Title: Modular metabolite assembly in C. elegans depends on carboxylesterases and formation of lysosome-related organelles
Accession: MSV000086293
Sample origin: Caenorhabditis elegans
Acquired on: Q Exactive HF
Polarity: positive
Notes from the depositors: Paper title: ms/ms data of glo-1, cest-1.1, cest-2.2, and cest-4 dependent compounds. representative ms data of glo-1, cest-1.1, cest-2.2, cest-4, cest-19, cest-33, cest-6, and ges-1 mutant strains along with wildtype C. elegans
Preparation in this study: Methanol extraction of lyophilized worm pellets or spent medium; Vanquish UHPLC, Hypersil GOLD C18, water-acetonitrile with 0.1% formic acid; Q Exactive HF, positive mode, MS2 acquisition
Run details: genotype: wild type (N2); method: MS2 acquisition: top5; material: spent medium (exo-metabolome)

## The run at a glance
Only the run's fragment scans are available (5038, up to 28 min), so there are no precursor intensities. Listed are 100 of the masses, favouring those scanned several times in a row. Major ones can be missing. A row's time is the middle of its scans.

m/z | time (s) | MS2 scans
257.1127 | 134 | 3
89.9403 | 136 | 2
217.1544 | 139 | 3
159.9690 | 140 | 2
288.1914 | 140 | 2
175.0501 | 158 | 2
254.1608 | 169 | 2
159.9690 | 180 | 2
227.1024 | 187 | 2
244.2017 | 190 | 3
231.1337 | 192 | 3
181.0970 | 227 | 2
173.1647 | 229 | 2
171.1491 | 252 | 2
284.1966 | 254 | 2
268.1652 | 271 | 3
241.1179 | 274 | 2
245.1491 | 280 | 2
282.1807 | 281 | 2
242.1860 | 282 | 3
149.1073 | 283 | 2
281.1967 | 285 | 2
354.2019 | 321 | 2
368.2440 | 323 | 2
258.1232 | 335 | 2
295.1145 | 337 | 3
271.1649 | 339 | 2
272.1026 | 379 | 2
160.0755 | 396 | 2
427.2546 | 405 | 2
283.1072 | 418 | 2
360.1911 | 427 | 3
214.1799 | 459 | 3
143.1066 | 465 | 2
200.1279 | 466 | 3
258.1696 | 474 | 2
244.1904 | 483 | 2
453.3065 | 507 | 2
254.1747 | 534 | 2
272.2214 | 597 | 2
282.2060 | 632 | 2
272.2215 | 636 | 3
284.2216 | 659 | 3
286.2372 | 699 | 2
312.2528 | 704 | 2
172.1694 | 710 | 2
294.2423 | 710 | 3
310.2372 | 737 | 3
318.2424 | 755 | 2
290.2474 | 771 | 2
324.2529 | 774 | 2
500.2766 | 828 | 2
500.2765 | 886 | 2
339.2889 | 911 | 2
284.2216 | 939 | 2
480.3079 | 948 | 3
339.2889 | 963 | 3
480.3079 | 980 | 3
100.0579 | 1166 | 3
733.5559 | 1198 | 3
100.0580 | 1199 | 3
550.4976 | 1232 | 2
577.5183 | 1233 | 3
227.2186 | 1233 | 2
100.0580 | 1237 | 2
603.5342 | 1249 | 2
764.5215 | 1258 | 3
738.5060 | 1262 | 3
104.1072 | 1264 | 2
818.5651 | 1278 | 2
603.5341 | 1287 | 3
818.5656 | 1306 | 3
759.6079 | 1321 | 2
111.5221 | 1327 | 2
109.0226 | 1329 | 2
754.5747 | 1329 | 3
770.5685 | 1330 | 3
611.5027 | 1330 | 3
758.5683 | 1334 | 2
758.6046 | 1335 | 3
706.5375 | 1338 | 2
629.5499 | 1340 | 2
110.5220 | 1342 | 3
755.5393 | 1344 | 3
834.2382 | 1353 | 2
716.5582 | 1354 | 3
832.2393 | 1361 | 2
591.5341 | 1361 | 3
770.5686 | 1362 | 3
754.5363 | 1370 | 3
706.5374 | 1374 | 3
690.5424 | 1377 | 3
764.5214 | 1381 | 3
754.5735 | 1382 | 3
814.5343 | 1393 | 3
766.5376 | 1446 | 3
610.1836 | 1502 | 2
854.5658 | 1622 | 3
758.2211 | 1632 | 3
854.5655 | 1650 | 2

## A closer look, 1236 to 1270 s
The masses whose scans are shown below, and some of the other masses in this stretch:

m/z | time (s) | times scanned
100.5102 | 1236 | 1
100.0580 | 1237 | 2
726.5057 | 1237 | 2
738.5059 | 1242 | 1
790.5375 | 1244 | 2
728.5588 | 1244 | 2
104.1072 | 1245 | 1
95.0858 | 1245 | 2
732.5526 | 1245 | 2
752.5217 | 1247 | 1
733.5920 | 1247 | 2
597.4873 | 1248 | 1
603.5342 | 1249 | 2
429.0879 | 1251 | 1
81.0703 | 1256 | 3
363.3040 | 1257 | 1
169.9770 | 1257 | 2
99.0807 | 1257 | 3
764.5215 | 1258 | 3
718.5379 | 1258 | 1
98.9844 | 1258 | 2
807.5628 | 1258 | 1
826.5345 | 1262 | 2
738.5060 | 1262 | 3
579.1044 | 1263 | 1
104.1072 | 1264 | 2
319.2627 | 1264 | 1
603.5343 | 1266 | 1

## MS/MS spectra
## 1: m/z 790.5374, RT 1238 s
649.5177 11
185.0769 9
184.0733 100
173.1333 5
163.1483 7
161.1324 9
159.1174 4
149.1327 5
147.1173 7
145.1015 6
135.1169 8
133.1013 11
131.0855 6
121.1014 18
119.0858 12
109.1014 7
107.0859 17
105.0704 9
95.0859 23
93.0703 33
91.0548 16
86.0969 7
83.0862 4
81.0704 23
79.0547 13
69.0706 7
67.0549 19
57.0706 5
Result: The ion is C45H77NO8P+.
Fragment ions: m/z 184.0733 C5H15NO4P+; m/z 173.1333 C13H17+; m/z 163.1483 C12H19+; m/z 161.1324 C12H17+; m/z 149.1327 C11H17+; m/z 147.1173 C11H15+; m/z 145.1015 C11H13+; m/z 135.1169 C10H15+; m/z 133.1013 C10H13+; m/z 131.0855 C10H11+; m/z 121.1014 C9H13+; m/z 119.0858 C9H11+; m/z 109.1014 C8H13+; m/z 107.0859 C8H11+; m/z 105.0704 C8H9+; m/z 95.0859 C7H11+; m/z 93.0703 C7H9+; m/z 91.0548 C7H7+; m/z 86.0969 C5H12N+; m/z 81.0704 C6H9+; m/z 79.0547 C6H7+; m/z 69.0706 C5H9+; m/z 67.0549 C5H7+; m/z 57.0706 C4H9+

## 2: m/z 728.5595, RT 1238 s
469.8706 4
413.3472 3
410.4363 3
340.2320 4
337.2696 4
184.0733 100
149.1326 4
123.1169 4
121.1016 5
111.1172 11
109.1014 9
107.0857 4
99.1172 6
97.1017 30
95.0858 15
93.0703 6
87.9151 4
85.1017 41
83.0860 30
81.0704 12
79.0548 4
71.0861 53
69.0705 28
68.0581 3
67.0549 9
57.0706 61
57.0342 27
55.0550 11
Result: Tentative composition C41H79NO7P+.
Fragment ions: m/z 184.0733 C5H15NO4P+; m/z 149.1326 C11H17+; m/z 121.1016 C9H13+; m/z 111.1172 C8H15+; m/z 109.1014 C8H13+; m/z 107.0857 C8H11+; m/z 99.1172 C7H15+; m/z 97.1017 C7H13+; m/z 95.0858 C7H11+; m/z 93.0703 C7H9+; m/z 85.1017 C6H13+; m/z 83.0860 C6H11+; m/z 81.0704 C6H9+; m/z 71.0861 C5H11+; m/z 69.0705 C5H9+; m/z 67.0549 C5H7+; m/z 57.0706 C4H9+; m/z 57.0342 C3H5O+; m/z 55.0550 C4H7+

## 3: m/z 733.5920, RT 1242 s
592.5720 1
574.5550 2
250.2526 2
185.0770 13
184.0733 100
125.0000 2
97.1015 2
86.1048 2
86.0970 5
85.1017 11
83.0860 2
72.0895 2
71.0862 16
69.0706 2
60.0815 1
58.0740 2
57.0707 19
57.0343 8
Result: Probably PE O-36:1, C41H82NO7P, as [M+H]+. What was isolated is the M+1 isotope of that ion.

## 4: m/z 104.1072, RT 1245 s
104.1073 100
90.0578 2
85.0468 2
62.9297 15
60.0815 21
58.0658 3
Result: Choline, C[N+](C)(C)CCO; C5H14NO, [M]+. No standard was run.
Fragment ions: m/z 104.1073 C5H14NO+ (precursor); m/z 60.0815 C3H10N+ protonated trimethylamine; m/z 58.0658 C3H8N+ dimethyliminium
Chance of each structure for C5H14NO [M]+: 0.92 Choline, C[N+](C)(C)CCO; 0.08 not listed

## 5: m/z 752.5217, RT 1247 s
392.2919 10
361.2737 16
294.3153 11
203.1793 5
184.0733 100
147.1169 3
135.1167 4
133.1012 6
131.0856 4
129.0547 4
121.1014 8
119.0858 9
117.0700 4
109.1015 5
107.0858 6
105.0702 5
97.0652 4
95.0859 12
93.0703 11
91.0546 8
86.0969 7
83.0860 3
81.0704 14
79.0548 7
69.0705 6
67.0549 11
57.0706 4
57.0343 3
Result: Level 3: PC 34:5 | C42H74NO8P | [M+H]+. Only the total of carbons and double bonds is known.
Fragment ions: m/z 361.2737 C23H37O3+; m/z 203.1793 C15H23+; m/z 184.0733 C5H15NO4P+; m/z 133.1012 C10H13+; m/z 131.0856 C10H11+; m/z 129.0547 C6H9O3+; m/z 121.1014 C9H13+; m/z 119.0858 C9H11+; m/z 109.1015 C8H13+; m/z 107.0858 C8H11+; m/z 105.0702 C8H9+; m/z 95.0859 C7H11+; m/z 93.0703 C7H9+; m/z 91.0546 C7H7+; m/z 86.0969 C5H12N+; m/z 81.0704 C6H9+; m/z 79.0548 C6H7+; m/z 69.0705 C5H9+; m/z 67.0549 C5H7+; m/z 57.0706 C4H9+

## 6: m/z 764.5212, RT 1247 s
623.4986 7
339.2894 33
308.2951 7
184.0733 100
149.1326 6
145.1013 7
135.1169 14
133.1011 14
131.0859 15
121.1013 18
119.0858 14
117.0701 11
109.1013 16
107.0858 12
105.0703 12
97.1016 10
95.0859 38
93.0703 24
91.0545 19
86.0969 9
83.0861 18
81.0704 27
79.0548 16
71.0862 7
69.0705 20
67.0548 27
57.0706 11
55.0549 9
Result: The ion is C43H75NO8P+.
Fragment ions: m/z 339.2894 C21H39O3+; m/z 308.2951 C20H38NO+; m/z 184.0733 C5H15NO4P+; m/z 149.1326 C11H17+; m/z 145.1013 C11H13+; m/z 135.1169 C10H15+; m/z 133.1011 C10H13+; m/z 131.0859 C10H11+; m/z 121.1013 C9H13+; m/z 119.0858 C9H11+; m/z 117.0701 C9H9+; m/z 109.1013 C8H13+; m/z 107.0858 C8H11+; m/z 105.0703 C8H9+; m/z 97.1016 C7H13+; m/z 95.0859 C7H11+; m/z 93.0703 C7H9+; m/z 91.0545 C7H7+; m/z 86.0969 C5H12N+; m/z 83.0861 C6H11+; m/z 81.0704 C6H9+; m/z 79.0548 C6H7+; m/z 71.0862 C5H11+; m/z 69.0705 C5H9+; m/z 67.0548 C5H7+; m/z 57.0706 C4H9+; m/z 55.0549 C4H7+

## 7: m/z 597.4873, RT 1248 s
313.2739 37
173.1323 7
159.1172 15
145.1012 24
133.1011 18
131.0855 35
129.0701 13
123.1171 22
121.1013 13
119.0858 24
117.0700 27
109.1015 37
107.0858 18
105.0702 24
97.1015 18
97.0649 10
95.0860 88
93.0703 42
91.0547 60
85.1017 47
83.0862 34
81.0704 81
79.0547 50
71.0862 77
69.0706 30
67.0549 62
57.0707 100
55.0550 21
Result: The ion is C39H65O4+.
Fragment ions: m/z 313.2739 C19H37O3+; m/z 173.1323 C13H17+; m/z 159.1172 C12H15+; m/z 145.1012 C11H13+; m/z 133.1011 C10H13+; m/z 131.0855 C10H11+; m/z 129.0701 C10H9+; m/z 123.1171 C9H15+; m/z 121.1013 C9H13+; m/z 119.0858 C9H11+; m/z 117.0700 C9H9+; m/z 109.1015 C8H13+; m/z 107.0858 C8H11+; m/z 105.0702 C8H9+; m/z 97.1015 C7H13+; m/z 97.0649 C6H9O+; m/z 95.0860 C7H11+; m/z 93.0703 C7H9+; m/z 91.0547 C7H7+; m/z 85.1017 C6H13+; m/z 83.0862 C6H11+; m/z 81.0704 C6H9+; m/z 79.0547 C6H7+; m/z 71.0862 C5H11+; m/z 69.0706 C5H9+; m/z 67.0549 C5H7+; m/z 57.0707 C4H9+; m/z 55.0550 C4H7+

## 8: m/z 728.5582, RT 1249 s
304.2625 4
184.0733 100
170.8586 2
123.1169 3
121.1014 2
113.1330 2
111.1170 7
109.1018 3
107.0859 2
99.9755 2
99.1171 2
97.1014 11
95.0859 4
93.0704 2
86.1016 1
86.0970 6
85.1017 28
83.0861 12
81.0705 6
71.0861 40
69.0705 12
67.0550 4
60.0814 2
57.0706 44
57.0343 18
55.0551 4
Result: Tentative composition C41H79NO7P+.
Fragment ions: m/z 184.0733 C5H15NO4P+; m/z 111.1170 C8H15+; m/z 97.1014 C7H13+; m/z 95.0859 C7H11+; m/z 86.0970 C5H12N+; m/z 85.1017 C6H13+; m/z 83.0861 C6H11+; m/z 81.0705 C6H9+; m/z 71.0861 C5H11+; m/z 69.0705 C5H9+; m/z 57.0706 C4H9+; m/z 57.0343 C3H5O+

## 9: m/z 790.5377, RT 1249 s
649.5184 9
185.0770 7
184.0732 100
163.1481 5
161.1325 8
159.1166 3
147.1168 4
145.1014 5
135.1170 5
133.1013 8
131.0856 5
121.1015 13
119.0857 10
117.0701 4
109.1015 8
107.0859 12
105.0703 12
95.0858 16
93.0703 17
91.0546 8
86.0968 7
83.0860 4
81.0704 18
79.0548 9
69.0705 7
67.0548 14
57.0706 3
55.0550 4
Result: The ion is C45H77NO8P+.
Fragment ions: m/z 184.0732 C5H15NO4P+; m/z 163.1481 C12H19+; m/z 161.1325 C12H17+; m/z 145.1014 C11H13+; m/z 135.1170 C10H15+; m/z 133.1013 C10H13+; m/z 131.0856 C10H11+; m/z 121.1015 C9H13+; m/z 119.0857 C9H11+; m/z 109.1015 C8H13+; m/z 107.0859 C8H11+; m/z 105.0703 C8H9+; m/z 95.0858 C7H11+; m/z 93.0703 C7H9+; m/z 91.0546 C7H7+; m/z 86.0968 C5H12N+; m/z 81.0704 C6H9+; m/z 79.0548 C6H7+; m/z 69.0705 C5H9+; m/z 67.0548 C5H7+; m/z 55.0550 C4H7+

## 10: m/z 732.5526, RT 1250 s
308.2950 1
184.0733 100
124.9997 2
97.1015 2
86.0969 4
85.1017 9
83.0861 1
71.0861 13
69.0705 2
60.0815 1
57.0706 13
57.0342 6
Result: Lipid: PC 32:1 (C40H78NO8P, [M+H]+). Only the total of carbons and double bonds is known.
Fragment ions: m/z 184.0733 C5H15NO4P+; m/z 86.0969 C5H12N+; m/z 85.1017 C6H13+; m/z 71.0861 C5H11+; m/z 57.0706 C4H9+; m/z 57.0342 C3H5O+

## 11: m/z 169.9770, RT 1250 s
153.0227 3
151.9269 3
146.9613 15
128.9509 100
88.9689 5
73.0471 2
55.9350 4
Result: Likely inorganic or metal-containing ion.

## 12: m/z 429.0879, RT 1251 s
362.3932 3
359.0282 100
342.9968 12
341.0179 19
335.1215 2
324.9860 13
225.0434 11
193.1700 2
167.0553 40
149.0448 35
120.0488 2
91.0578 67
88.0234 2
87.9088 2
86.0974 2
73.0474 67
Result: Likely siloxane background ion.

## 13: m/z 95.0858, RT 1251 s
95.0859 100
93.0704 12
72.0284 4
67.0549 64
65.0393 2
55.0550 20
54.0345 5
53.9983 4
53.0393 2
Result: The ion is C7H11+. Possibly formed in the source.
Fragment ions: m/z 95.0859 C7H11+ (precursor); m/z 67.0549 C5H7+ loss of C2H4; m/z 55.0550 C4H7+ loss of C3H4

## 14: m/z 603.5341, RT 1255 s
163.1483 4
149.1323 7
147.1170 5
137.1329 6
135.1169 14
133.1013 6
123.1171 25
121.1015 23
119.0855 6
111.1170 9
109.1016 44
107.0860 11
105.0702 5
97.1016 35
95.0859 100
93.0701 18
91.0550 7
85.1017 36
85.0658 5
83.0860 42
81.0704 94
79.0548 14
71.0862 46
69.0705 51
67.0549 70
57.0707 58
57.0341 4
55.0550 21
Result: Ion C39H71O4+, likely [M+H-H2O]+ of C39H72O5; structure open. Class: Glycerolipids.
Fragment ions: m/z 163.1483 C12H19+; m/z 149.1323 C11H17+; m/z 147.1170 C11H15+; m/z 137.1329 C10H17+; m/z 135.1169 C10H15+; m/z 133.1013 C10H13+; m/z 123.1171 C9H15+; m/z 121.1015 C9H13+; m/z 119.0855 C9H11+; m/z 111.1170 C8H15+; m/z 109.1016 C8H13+; m/z 107.0860 C8H11+; m/z 105.0702 C8H9+; m/z 97.1016 C7H13+; m/z 95.0859 C7H11+; m/z 93.0701 C7H9+; m/z 91.0550 C7H7+; m/z 85.1017 C6H13+; m/z 85.0658 C5H9O+; m/z 83.0860 C6H11+; m/z 81.0704 C6H9+; m/z 79.0548 C6H7+; m/z 71.0862 C5H11+; m/z 69.0705 C5H9+; m/z 67.0549 C5H7+; m/z 57.0707 C4H9+; m/z 57.0341 C3H5O+; m/z 55.0550 C4H7+

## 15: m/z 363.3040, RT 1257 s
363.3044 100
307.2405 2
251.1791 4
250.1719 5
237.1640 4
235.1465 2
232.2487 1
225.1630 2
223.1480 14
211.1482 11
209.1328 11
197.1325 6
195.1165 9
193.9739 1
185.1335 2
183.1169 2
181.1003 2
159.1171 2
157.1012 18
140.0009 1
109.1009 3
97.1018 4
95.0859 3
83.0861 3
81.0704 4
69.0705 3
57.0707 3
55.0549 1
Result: The ion is C27H39+.
Fragment ions: m/z 363.3044 C27H39+ (precursor); m/z 250.1719 C19H22+•; m/z 237.1640 C18H21+ loss of C9H18; m/z 223.1480 C17H19+ loss of C10H20; m/z 211.1482 C16H19+ loss of C11H20; m/z 209.1328 C16H17+ loss of C11H22; m/z 197.1325 C15H17+ loss of C12H22; m/z 195.1165 C15H15+ loss of C12H24; m/z 185.1335 C14H17+ loss of C13H22; m/z 183.1169 C14H15+ loss of C13H24; m/z 159.1171 C12H15+; m/z 157.1012 C12H13+; m/z 109.1009 C8H13+; m/z 97.1018 C7H13+; m/z 95.0859 C7H11+; m/z 83.0861 C6H11+; m/z 81.0704 C6H9+; m/z 69.0705 C5H9+; m/z 57.0707 C4H9+; m/z 55.0549 C4H7+

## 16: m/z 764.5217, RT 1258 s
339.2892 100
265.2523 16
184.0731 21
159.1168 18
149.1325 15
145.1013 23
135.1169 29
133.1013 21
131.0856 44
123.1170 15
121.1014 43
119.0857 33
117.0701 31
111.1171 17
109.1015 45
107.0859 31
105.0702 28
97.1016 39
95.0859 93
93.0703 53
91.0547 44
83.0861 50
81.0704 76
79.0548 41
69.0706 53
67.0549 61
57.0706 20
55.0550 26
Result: The ion is C43H75NO8P+.
Fragment ions: m/z 184.0731 C5H15NO4P+; m/z 159.1168 C12H15+; m/z 149.1325 C11H17+; m/z 145.1013 C11H13+; m/z 135.1169 C10H15+; m/z 133.1013 C10H13+; m/z 131.0856 C10H11+; m/z 123.1170 C9H15+; m/z 121.1014 C9H13+; m/z 119.0857 C9H11+; m/z 117.0701 C9H9+; m/z 111.1171 C8H15+; m/z 109.1015 C8H13+; m/z 107.0859 C8H11+; m/z 105.0702 C8H9+; m/z 97.1016 C7H13+; m/z 95.0859 C7H11+; m/z 93.0703 C7H9+; m/z 91.0547 C7H7+; m/z 83.0861 C6H11+; m/z 81.0704 C6H9+; m/z 79.0548 C6H7+; m/z 69.0706 C5H9+; m/z 67.0549 C5H7+; m/z 57.0706 C4H9+; m/z 55.0550 C4H7+

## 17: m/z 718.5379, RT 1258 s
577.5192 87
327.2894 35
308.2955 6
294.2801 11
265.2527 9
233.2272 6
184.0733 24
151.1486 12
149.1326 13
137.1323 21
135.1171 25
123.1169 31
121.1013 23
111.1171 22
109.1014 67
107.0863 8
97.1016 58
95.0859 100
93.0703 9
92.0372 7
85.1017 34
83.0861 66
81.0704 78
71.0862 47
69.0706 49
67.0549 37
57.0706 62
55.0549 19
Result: The ion is C39H77NO8P+.
Fragment ions: m/z 577.5192 C37H69O4+ loss of C2H8NO4P; m/z 327.2894 C20H39O3+; m/z 308.2955 C20H38NO+; m/z 294.2801 C19H36NO+; m/z 265.2527 C18H33O+; m/z 233.2272 C17H29+; m/z 184.0733 C5H15NO4P+; m/z 151.1486 C11H19+; m/z 149.1326 C11H17+; m/z 137.1323 C10H17+; m/z 135.1171 C10H15+; m/z 123.1169 C9H15+; m/z 121.1013 C9H13+; m/z 111.1171 C8H15+; m/z 109.1014 C8H13+; m/z 107.0863 C8H11+; m/z 97.1016 C7H13+; m/z 95.0859 C7H11+; m/z 93.0703 C7H9+; m/z 85.1017 C6H13+; m/z 83.0861 C6H11+; m/z 81.0704 C6H9+; m/z 71.0862 C5H11+; m/z 69.0706 C5H9+; m/z 67.0549 C5H7+; m/z 57.0706 C4H9+; m/z 55.0549 C4H7+

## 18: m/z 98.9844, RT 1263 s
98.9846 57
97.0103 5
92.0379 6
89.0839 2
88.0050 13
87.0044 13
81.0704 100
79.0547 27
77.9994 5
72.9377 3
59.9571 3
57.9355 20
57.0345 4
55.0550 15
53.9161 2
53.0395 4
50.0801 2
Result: Tentative composition H4O4P+. Possibly formed in the source. Much of the strong signal is not assigned to this ion.

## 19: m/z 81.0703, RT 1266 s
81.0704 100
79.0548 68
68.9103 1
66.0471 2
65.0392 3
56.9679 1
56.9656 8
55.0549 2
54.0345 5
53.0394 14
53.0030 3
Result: Mass differences fit C2H4 to 53.0394. By mass alone: 79.0548 C6H7+.

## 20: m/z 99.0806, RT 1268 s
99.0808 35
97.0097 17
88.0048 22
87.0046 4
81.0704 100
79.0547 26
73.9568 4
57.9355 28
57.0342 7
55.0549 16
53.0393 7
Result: Ion C6H11O+, likely [M+H]+ of C6H10O; structure open.
Fragment ions: m/z 99.0808 C6H11O+ (precursor); m/z 81.0704 C6H9+ loss of H2O; m/z 57.0342 C3H5O+ loss of C3H6; m/z 55.0549 C4H7+ loss of C2H4O; m/z 53.0393 C4H5+ loss of C2H6O
Chance of each structure for C6H10O [M+H]+: 0.10 Cyclohexanone, O=C1CCCCC1; 0.90 not listed

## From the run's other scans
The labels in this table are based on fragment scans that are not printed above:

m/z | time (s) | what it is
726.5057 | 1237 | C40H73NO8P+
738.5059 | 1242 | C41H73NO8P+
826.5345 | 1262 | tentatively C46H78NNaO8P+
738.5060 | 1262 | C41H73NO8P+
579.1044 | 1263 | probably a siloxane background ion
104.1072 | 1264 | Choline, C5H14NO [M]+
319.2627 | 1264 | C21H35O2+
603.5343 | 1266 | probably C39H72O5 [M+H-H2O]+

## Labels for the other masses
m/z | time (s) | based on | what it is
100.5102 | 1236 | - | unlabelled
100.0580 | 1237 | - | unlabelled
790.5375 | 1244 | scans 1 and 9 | C45H77NO8P+
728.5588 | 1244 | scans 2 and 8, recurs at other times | tentatively C41H79NO7P+ (perhaps background, or a peak's tail)
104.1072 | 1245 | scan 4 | Choline, C5H14NO [M]+
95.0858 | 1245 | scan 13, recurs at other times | C7H11+ (perhaps background, or a peak's tail)
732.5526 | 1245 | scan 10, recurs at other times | PC 32:1, C40H78NO8P [M+H]+ (perhaps background, or a peak's tail)
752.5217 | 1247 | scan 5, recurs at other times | PC 34:5, C42H74NO8P [M+H]+ (perhaps background, or a peak's tail)
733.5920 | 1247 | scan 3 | perhaps an isotope peak of C41H83NO7P+
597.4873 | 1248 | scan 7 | C39H65O4+
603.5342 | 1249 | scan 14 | probably C39H72O5 [M+H-H2O]+
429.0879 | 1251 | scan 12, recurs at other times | probably a siloxane background ion (perhaps background, or a peak's tail)
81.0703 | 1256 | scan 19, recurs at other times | unlabelled (perhaps background, or a peak's tail)
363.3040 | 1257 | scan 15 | C27H39+
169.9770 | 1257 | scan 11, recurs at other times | probably an inorganic or metal-containing ion (perhaps background, or a peak's tail)
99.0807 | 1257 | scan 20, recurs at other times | probably C6H10O [M+H]+ (perhaps background, or a peak's tail)
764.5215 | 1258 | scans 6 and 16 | C43H75NO8P+
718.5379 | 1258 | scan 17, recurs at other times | C39H77NO8P+ (perhaps background, or a peak's tail)
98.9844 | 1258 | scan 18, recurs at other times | tentatively H4O4P+ (the spectrum may be mixed) (perhaps background, or a peak's tail)
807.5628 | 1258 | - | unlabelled